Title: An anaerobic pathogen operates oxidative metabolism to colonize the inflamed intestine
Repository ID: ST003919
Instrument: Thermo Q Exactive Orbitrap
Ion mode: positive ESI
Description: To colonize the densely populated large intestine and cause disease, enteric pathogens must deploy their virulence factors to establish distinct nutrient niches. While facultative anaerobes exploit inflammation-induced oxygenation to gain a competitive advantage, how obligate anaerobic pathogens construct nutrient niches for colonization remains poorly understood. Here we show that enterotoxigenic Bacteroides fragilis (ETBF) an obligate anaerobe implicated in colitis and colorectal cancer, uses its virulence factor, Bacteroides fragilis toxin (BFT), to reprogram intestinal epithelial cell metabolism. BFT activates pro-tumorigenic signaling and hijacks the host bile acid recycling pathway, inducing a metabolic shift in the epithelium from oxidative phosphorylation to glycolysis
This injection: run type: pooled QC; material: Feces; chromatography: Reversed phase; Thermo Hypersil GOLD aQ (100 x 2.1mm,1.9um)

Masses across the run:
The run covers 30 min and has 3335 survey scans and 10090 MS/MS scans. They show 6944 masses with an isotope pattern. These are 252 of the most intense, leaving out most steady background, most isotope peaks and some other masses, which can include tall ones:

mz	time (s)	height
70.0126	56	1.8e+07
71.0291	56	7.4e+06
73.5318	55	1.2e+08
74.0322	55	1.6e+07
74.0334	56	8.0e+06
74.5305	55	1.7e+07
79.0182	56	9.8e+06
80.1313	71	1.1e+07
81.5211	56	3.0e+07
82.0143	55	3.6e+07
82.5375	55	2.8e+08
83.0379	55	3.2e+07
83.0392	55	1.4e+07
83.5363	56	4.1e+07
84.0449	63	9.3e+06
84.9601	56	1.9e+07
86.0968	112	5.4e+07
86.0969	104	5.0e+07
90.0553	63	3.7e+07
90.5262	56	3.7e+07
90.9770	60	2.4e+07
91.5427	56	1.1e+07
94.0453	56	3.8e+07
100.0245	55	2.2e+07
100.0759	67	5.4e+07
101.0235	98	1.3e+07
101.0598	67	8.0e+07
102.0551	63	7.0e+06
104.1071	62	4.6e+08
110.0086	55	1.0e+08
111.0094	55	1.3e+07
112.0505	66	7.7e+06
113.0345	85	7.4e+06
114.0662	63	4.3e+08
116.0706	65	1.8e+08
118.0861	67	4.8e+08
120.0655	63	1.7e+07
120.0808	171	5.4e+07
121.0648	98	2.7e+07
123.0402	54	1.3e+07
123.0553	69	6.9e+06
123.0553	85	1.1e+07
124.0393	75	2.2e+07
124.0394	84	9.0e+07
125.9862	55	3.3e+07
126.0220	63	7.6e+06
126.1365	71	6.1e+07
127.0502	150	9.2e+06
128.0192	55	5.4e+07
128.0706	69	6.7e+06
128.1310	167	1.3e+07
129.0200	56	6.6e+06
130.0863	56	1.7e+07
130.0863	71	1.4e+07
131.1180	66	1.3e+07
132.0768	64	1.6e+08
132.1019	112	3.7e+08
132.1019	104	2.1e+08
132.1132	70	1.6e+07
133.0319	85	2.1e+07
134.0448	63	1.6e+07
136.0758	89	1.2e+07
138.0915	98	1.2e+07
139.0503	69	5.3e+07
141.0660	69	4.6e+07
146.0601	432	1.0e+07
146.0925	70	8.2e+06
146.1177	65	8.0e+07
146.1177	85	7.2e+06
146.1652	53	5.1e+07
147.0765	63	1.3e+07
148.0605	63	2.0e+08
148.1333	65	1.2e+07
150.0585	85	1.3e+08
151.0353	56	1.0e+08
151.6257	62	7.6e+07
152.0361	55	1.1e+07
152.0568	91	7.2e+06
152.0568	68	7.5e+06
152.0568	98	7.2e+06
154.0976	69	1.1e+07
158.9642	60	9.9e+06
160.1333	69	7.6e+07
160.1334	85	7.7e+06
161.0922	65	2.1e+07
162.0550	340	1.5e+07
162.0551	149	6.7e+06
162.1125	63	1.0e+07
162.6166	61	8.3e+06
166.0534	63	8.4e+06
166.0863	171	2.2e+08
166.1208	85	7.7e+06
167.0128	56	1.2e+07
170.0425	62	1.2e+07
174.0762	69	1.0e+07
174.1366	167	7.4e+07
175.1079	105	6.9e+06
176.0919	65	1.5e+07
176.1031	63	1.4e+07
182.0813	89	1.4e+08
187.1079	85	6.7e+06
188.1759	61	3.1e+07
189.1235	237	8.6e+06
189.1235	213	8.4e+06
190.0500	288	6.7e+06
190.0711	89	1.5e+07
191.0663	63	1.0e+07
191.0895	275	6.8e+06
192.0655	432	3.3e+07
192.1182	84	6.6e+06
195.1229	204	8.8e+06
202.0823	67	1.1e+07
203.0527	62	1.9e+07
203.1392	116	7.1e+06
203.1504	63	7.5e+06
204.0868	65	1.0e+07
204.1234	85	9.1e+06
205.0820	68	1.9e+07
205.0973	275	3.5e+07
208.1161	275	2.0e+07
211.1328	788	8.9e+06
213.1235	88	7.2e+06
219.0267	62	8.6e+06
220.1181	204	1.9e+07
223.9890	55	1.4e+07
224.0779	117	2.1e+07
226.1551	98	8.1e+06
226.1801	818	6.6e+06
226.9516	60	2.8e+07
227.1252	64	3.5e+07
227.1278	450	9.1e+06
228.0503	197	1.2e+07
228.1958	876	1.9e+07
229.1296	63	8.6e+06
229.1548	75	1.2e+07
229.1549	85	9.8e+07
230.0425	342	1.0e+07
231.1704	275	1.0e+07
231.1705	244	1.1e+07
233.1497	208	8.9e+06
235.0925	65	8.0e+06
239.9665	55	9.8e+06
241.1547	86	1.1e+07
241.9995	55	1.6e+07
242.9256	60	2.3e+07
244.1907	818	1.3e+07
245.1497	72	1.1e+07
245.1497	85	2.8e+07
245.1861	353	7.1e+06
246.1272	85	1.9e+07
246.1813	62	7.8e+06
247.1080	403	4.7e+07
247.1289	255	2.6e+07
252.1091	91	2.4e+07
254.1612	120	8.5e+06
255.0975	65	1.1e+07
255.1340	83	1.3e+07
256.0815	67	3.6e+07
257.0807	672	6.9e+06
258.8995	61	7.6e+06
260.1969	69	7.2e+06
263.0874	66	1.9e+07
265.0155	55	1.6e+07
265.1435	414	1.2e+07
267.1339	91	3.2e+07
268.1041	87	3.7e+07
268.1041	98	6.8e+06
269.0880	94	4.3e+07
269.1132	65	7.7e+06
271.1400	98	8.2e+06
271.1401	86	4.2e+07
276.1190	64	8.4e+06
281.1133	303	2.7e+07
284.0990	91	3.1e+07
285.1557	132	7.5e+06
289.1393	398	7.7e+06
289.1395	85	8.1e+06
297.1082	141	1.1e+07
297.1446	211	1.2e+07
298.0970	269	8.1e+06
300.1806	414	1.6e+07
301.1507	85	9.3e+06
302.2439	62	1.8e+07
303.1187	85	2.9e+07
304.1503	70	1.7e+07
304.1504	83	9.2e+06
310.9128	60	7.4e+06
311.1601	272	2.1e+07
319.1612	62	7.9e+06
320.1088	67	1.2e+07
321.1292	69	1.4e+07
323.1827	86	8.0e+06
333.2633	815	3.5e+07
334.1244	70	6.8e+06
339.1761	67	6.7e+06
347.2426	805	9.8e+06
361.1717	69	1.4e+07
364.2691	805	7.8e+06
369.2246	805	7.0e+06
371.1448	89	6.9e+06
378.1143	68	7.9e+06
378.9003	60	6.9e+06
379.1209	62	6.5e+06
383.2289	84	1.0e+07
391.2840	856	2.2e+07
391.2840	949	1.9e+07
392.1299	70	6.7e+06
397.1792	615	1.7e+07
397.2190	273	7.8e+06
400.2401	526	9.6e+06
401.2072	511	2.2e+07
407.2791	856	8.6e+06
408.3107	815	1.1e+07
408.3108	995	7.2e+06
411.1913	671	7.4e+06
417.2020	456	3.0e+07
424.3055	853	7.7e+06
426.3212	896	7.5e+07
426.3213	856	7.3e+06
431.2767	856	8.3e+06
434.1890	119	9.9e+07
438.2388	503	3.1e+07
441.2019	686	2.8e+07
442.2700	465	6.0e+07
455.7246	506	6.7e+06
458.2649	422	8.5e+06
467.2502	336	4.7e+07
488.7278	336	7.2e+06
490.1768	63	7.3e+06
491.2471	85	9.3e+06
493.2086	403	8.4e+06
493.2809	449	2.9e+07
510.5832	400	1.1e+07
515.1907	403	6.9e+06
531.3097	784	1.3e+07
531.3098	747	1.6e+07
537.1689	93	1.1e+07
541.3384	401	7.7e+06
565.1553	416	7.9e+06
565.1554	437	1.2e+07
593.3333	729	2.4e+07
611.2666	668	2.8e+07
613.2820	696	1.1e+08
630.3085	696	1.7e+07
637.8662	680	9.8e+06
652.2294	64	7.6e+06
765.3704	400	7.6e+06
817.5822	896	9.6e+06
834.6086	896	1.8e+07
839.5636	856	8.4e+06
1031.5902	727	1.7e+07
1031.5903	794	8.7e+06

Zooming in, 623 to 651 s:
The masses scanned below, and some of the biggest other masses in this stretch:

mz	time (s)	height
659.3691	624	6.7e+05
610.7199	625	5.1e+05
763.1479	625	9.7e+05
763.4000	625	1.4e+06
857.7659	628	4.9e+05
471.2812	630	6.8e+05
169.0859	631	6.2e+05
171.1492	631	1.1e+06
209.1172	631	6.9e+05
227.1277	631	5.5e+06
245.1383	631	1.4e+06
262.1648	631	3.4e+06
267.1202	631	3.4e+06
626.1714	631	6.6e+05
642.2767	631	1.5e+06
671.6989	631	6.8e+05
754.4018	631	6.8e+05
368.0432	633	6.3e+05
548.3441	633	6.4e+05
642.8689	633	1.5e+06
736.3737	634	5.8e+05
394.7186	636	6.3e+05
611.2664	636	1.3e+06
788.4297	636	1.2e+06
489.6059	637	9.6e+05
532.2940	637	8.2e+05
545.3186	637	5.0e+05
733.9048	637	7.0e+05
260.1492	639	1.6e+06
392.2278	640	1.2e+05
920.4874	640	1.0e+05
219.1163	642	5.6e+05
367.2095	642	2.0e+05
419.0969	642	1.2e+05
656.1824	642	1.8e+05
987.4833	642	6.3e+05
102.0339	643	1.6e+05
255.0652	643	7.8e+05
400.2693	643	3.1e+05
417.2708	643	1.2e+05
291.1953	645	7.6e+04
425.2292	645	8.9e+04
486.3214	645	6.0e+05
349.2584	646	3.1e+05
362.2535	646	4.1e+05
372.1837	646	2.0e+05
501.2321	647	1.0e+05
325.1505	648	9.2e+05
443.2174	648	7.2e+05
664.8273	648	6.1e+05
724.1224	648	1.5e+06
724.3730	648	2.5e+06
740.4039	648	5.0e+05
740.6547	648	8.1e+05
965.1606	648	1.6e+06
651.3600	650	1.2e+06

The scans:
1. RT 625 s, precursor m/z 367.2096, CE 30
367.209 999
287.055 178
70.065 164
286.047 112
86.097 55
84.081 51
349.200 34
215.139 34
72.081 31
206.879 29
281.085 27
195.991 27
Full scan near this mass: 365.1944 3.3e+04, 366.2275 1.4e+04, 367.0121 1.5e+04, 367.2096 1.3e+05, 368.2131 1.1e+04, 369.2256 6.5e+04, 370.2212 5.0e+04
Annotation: Losses from the precursor: H2O to 349.200. Fragments with one fitting formula: 86.097 C5H12N+, 72.081 C4H10N+, 70.065 C4H8N+.

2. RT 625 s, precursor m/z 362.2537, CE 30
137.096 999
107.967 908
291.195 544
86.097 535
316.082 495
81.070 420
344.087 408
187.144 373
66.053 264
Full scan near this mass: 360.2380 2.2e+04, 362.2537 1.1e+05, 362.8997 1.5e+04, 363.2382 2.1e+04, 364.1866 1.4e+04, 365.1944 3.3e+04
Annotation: Ion formula probably C18H36NO6+.

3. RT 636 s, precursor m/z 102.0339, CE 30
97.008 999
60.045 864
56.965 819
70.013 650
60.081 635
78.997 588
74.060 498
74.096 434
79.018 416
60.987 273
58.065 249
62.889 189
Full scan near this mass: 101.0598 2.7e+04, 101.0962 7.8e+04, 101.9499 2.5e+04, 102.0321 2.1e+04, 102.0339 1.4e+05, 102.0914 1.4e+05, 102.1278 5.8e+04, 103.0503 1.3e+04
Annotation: Unknown. The spectrum may be mixed.

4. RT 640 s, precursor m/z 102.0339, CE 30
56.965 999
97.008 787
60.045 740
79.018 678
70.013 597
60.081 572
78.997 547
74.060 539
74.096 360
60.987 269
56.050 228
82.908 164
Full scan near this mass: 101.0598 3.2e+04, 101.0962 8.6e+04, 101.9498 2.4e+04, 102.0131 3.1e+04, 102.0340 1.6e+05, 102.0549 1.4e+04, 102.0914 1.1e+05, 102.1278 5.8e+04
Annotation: Unassigned. The spectrum may be mixed.

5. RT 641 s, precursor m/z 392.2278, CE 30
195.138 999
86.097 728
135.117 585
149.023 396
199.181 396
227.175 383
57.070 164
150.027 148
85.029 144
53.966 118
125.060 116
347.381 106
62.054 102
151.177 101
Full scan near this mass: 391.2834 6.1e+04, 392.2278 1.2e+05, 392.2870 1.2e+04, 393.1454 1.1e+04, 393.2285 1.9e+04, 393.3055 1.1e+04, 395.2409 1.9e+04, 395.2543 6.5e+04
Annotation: Ion formula probably C18H34NO8+. The call may need more than this one scan. Confidence 0.83.
Peak assignments:
- 57.070 C4H9+
- 85.029 C4H5O2+
- 125.060 C7H9O2+
- 135.117 C10H15+
- 149.023 C8H5O3+
- 195.138 C12H19O2+

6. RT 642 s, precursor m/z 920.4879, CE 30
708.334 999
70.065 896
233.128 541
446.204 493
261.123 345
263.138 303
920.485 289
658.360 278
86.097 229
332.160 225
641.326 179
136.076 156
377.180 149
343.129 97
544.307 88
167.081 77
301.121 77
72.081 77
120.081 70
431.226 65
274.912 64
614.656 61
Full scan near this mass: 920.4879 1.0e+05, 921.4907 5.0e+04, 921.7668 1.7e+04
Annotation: Fragments with one fitting formula: 167.081 C8H11N2O2+, 136.076 C8H10NO+, 120.081 C8H10N+, 86.097 C5H12N+, 72.081 C4H10N+, 70.065 C4H8N+.

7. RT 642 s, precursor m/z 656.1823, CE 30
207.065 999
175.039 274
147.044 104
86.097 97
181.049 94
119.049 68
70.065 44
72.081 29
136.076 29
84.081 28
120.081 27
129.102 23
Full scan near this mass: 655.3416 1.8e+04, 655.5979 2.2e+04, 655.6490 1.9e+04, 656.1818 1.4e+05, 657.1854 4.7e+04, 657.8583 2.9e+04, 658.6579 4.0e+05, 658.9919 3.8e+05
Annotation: Likely formula C28H30O17 ([M+NH4]+, ion C28H34NO17+). Confidence 0.75. Likely class: Organooxygen compounds.
Peak assignments:
- 119.049 C8H7O+
- 147.044 C9H7O2+
- 175.039 C10H7O3+
- 181.049 C9H9O4+
- 207.065 C11H11O4+

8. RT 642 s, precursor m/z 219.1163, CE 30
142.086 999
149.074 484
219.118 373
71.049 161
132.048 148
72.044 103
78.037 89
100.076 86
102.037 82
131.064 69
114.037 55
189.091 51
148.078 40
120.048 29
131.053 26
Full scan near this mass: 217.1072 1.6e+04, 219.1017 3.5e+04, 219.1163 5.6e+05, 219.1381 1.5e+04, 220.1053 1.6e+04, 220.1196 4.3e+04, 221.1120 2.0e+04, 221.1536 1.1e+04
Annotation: The ion is C9H19N2O2S+. Confidence 0.98. Likely class: Carboxylic acids and derivatives. May be an in-source fragment.
Peak assignments:
- 71.049 C4H7O+
- 72.044 C3H6NO+
- 78.037 C2H8NS+
- 100.076 C5H10NO+
- 102.037 C4H8NS+
- 114.037 C5H8NS+
- 131.064 C5H11N2S+ (C4H8O2 lost)
- 132.048 C5H10NOS+ (C4H9NO lost)
- 142.086 C7H12NO2+ (C2H7NS lost)
- 149.074 C5H13N2OS+ (C4H6O lost)
- 219.118 C9H19N2O2S+ precursor

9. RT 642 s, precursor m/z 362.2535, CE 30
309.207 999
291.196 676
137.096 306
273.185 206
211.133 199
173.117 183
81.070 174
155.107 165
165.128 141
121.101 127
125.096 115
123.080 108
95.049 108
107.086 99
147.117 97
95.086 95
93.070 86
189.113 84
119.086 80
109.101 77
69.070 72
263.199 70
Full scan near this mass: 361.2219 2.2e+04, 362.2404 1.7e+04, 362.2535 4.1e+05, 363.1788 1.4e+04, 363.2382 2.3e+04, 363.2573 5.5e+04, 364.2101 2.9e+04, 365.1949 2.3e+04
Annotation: Likely formula C18H32O6 ([M+NH4]+, ion C18H36NO6+). Confidence 0.97.
Peak assignments:
- 69.070 C5H9+
- 81.070 C6H9+
- 93.070 C7H9+
- 95.049 C6H7O+
- 95.086 C7H11+
- 107.086 C8H11+
- 109.101 C8H13+
- 119.086 C9H11+
- 121.101 C9H13+
- 123.080 C8H11O+
- 125.096 C8H13O+
- 137.096 C9H13O+
- 147.117 C11H15+
- 155.107 C9H15O2+
- 165.128 C11H17O+
- 173.117 C9H17O3+
- 189.113 C9H17O4+
- 273.185 C18H25O2+
- 291.196 C18H27O3+
- 309.207 C18H29O4+ (2 H2O + NH3 lost)

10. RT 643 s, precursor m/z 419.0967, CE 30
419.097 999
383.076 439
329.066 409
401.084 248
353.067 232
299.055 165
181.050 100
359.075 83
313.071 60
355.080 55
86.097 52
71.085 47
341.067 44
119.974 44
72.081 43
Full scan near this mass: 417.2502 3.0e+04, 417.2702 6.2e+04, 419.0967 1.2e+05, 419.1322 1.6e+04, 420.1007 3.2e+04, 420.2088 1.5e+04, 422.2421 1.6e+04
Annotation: Losses from the precursor: 2 H2O to 383.076, C2H4O2 to 359.075, CH2O2 + H2O to 355.080. Fragments with one fitting formula: 86.097 C5H12N+, 72.081 C4H10N+, 71.085 C5H11+.

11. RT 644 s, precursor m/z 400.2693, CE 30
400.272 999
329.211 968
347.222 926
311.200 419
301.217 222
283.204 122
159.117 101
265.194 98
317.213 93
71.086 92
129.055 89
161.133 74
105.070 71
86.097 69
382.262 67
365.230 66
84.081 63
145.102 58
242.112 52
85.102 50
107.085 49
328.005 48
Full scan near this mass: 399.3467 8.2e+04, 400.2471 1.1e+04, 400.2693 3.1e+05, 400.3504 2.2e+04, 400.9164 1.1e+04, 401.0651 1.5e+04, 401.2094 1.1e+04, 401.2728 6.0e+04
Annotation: Likely formula C21H34O6 ([M+NH4]+, ion C21H38NO6+). Confidence 0.75. Likely class: Steroids and steroid derivatives.
Peak assignments:
- 71.086 C5H11+
- 85.102 C6H13+
- 105.070 C8H9+
- 107.085 C8H11+
- 129.055 C6H9O3+
- 145.102 C11H13+
- 159.117 C12H15+
- 161.133 C12H17+
- 265.194 C20H25+
- 301.217 C20H29O2+
- 311.200 C21H27O2+
- 329.211 C21H29O3+
- 347.222 C21H31O4+ (2 H2O + NH3 lost)
- 400.272 C21H38NO6+ precursor

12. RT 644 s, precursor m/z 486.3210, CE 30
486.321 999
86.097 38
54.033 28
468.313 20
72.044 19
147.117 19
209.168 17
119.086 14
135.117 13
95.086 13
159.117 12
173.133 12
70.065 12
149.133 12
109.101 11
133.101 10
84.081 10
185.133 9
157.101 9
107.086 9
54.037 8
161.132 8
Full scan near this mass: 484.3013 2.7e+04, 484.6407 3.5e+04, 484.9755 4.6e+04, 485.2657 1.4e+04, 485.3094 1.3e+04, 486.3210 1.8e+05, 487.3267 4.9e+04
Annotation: The ion is C29H44NO5+. Confidence 0.99.
Peak assignments:
- 54.033 C3H4N+
- 70.065 C4H8N+
- 72.044 C3H6NO+
- 84.081 C5H10N+
- 86.097 C5H12N+
- 95.086 C7H11+
- 107.086 C8H11+
- 109.101 C8H13+
- 119.086 C9H11+
- 133.101 C10H13+
- 135.117 C10H15+
- 147.117 C11H15+
- 149.133 C11H17+
- 157.101 C12H13+
- 159.117 C12H15+
- 161.132 C12H17+
- 173.133 C13H17+
- 185.133 C14H17+
- 468.313 C29H42NO4+ (H2O lost)
- 486.321 C29H44NO5+ precursor

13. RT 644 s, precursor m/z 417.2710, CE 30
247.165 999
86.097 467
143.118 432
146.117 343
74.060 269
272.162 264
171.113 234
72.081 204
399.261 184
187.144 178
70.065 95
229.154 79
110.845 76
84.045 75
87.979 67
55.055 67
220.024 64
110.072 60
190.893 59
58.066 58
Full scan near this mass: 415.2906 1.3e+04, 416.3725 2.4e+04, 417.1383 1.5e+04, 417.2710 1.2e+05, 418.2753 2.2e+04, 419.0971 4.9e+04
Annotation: Likely formula C19H36N4O6 ([M+H]+, ion C19H37N4O6+). Confidence 0.94. Likely class: Polypeptides.
Peak assignments:
- 55.055 C4H7+
- 58.066 C3H8N+
- 70.065 C4H8N+
- 72.081 C4H10N+
- 74.060 C3H8NO+
- 84.045 C4H6NO+
- 86.097 C5H12N+
- 110.072 C5H8N3+
- 143.118 C7H15N2O+
- 146.117 C7H16NO2+
- 171.113 C8H15N2O2+
- 187.144 C9H19N2O2+
- 220.024 C10H6NO5+
- 229.154 C11H21N2O3+
- 247.165 C11H23N2O4+
- 399.261 C19H35N4O5+ (H2O lost)

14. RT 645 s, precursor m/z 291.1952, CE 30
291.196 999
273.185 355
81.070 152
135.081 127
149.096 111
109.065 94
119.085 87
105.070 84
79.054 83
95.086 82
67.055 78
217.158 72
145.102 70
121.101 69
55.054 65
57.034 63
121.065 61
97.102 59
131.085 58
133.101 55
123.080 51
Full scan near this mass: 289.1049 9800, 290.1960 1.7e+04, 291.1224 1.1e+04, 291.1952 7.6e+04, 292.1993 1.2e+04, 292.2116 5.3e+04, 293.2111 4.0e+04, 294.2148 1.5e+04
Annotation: The ion is C18H27O3+. Confidence 0.99.
Peak assignments:
- 55.054 C4H7+
- 57.034 C3H5O+
- 67.055 C5H7+
- 79.054 C6H7+
- 81.070 C6H9+
- 95.086 C7H11+
- 97.102 C7H13+
- 105.070 C8H9+
- 109.065 C7H9O+
- 119.085 C9H11+
- 121.065 C8H9O+
- 121.101 C9H13+
- 123.080 C8H11O+
- 131.085 C10H11+
- 133.101 C10H13+
- 135.081 C9H11O+
- 145.102 C11H13+
- 149.096 C10H13O+
- 273.185 C18H25O2+ (H2O lost)
- 291.196 C18H27O3+ precursor

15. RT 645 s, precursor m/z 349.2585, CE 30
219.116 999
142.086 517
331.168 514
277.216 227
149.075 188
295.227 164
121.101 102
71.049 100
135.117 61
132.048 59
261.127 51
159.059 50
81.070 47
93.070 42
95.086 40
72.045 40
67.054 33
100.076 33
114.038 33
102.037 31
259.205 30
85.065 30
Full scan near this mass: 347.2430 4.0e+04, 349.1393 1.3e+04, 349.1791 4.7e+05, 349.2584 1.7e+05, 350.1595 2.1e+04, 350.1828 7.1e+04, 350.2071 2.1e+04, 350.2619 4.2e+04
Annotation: Likely formula C18H36O6 ([M+H]+, ion C18H37O6+). Some main peaks are unassigned, so the spectrum may be mixed. The spectrum may be mixed.

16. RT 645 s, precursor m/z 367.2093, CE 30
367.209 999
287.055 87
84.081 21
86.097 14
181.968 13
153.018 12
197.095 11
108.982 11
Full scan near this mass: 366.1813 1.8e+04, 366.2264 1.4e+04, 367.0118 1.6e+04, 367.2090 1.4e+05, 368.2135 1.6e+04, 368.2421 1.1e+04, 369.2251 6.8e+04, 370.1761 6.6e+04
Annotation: Fragments with one fitting formula: 86.097 C5H12N+, 84.081 C5H10N+.

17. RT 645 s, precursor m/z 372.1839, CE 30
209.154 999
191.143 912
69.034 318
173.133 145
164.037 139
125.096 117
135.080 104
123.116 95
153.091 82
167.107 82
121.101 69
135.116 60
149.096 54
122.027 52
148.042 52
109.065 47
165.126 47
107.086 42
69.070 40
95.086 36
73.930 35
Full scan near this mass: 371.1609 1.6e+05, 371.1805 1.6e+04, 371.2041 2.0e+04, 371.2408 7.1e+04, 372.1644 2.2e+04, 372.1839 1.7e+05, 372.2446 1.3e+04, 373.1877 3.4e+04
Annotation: Likely formula C18H29NO5S ([M+H]+, ion C18H30NO5S+). Confidence 0.74. Likely class: Carboxylic acids and derivatives.
Peak assignments:
- 69.034 C4H5O+
- 69.070 C5H9+
- 107.086 C8H11+
- 109.065 C7H9O+
- 121.101 C9H13+
- 122.027 C3H8NO2S+
- 123.116 C9H15+
- 125.096 C8H13O+
- 135.080 C9H11O+
- 135.116 C10H15+
- 148.042 C5H10NO2S+
- 149.096 C10H13O+
- 153.091 C9H13O2+
- 164.037 C5H10NO3S+
- 167.107 C10H15O2+
- 173.133 C13H17+
- 191.143 C13H19O+
- 209.154 C13H21O2+

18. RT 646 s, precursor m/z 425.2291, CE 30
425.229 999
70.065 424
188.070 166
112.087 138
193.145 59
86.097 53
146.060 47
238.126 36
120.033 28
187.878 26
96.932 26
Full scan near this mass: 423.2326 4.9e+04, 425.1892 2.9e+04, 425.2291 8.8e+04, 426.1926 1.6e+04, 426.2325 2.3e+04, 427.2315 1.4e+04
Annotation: Fragments with one fitting formula: 112.087 C5H10N3+, 86.097 C5H12N+, 70.065 C4H8N+.

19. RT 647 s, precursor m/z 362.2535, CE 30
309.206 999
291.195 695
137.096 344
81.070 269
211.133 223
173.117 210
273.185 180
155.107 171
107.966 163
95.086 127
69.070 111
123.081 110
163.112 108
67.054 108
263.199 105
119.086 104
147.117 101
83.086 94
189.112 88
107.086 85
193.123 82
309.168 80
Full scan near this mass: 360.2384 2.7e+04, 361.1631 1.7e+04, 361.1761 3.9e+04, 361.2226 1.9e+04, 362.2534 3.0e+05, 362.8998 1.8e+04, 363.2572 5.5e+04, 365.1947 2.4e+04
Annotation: Likely formula C18H32O6 ([M+NH4]+, ion C18H36NO6+). Confidence 0.97.
Peak assignments:
- 67.054 C5H7+
- 69.070 C5H9+
- 81.070 C6H9+
- 83.086 C6H11+
- 95.086 C7H11+
- 107.086 C8H11+
- 119.086 C9H11+
- 123.081 C8H11O+
- 137.096 C9H13O+
- 147.117 C11H15+
- 155.107 C9H15O2+
- 163.112 C11H15O+
- 173.117 C9H17O3+
- 189.112 C9H17O4+
- 193.123 C12H17O2+
- 273.185 C18H25O2+
- 291.195 C18H27O3+
- 309.206 C18H29O4+ (2 H2O + NH3 lost)

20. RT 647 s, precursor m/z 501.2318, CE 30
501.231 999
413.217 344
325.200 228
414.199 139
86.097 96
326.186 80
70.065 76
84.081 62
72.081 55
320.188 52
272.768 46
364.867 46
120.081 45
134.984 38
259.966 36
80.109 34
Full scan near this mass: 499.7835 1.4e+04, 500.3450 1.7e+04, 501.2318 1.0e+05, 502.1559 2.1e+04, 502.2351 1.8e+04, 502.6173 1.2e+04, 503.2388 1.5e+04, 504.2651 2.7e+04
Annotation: The ion is C23H34N4NaO7+. Confidence 0.92. Likely class: Carboxylic acids and derivatives. This ion alone may not settle the call.
Peak assignments:
- 70.065 C4H8N+
- 72.081 C4H10N+
- 84.081 C5H10N+
- 86.097 C5H12N+
- 120.081 C8H10N+
- 320.188 C21H24N2O+•
- 325.200 C17H26N4NaO+
- 326.186 C19H24N3O2+
- 501.231 C23H34N4NaO7+ precursor

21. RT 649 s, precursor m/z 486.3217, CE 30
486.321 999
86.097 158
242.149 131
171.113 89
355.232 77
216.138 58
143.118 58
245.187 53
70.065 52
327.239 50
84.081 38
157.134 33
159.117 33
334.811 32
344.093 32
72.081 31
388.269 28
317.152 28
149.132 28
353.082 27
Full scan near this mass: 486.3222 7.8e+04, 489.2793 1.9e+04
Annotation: Ion formula probably C29H44NO5+. A better scan would help confirm this.

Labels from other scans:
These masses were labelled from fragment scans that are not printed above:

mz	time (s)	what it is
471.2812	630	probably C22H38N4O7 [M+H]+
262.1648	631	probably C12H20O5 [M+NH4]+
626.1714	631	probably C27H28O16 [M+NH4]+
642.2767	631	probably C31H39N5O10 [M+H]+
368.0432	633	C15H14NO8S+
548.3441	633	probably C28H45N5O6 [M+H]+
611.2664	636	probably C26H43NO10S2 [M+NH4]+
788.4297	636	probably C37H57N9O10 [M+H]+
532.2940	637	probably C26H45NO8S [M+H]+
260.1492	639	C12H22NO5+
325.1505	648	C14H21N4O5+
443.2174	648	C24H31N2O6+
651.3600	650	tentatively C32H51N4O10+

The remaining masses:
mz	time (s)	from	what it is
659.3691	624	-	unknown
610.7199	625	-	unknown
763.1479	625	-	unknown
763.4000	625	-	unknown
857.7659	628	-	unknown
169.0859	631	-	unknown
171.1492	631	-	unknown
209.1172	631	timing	probably [M+H-2H2O]+ of the molecule that gives 262.1648 (C12H20O5)
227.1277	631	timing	probably [M+H-H2O]+ of the molecule that gives 262.1648 (C12H20O5)
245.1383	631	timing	probably [M+H]+ of the molecule that gives 262.1648 (C12H20O5)
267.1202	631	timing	probably [M+Na]+ of the molecule that gives 262.1648 (C12H20O5)
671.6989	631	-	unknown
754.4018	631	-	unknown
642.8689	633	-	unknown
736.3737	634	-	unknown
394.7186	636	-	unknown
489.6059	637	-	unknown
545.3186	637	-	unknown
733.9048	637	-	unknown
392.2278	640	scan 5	tentatively C18H34NO8+
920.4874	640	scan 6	unknown
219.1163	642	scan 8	C9H19N2O2S+
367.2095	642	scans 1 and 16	unknown
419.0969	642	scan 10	unknown
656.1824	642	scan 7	probably C28H30O17 [M+NH4]+
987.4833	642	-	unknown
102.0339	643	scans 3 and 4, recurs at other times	unknown (perhaps background, or a peak's tail)
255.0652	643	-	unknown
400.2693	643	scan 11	probably C21H34O6 [M+NH4]+
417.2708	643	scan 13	probably C19H36N4O6 [M+H]+
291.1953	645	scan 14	C18H27O3+
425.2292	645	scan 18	unknown
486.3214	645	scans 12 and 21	C29H44NO5+
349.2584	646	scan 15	probably C18H36O6 [M+H]+ (the spectrum may be mixed)
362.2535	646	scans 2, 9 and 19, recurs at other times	probably C18H32O6 [M+NH4]+ (perhaps background, or a peak's tail)
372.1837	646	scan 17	probably C18H29NO5S [M+H]+
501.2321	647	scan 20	probably C23H34N4NaO7+
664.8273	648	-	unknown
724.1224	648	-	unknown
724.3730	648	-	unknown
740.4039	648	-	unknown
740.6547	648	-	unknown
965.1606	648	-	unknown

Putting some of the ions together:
- At 631 s, 5 masses probably come from one molecule, C12H20O5: 262.1648 [M+NH4]+, 245.1383 [M+H]+, 267.1202 [M+Na]+, 227.1277 [M+H-H2O]+ and 209.1172 [M+H-2H2O]+.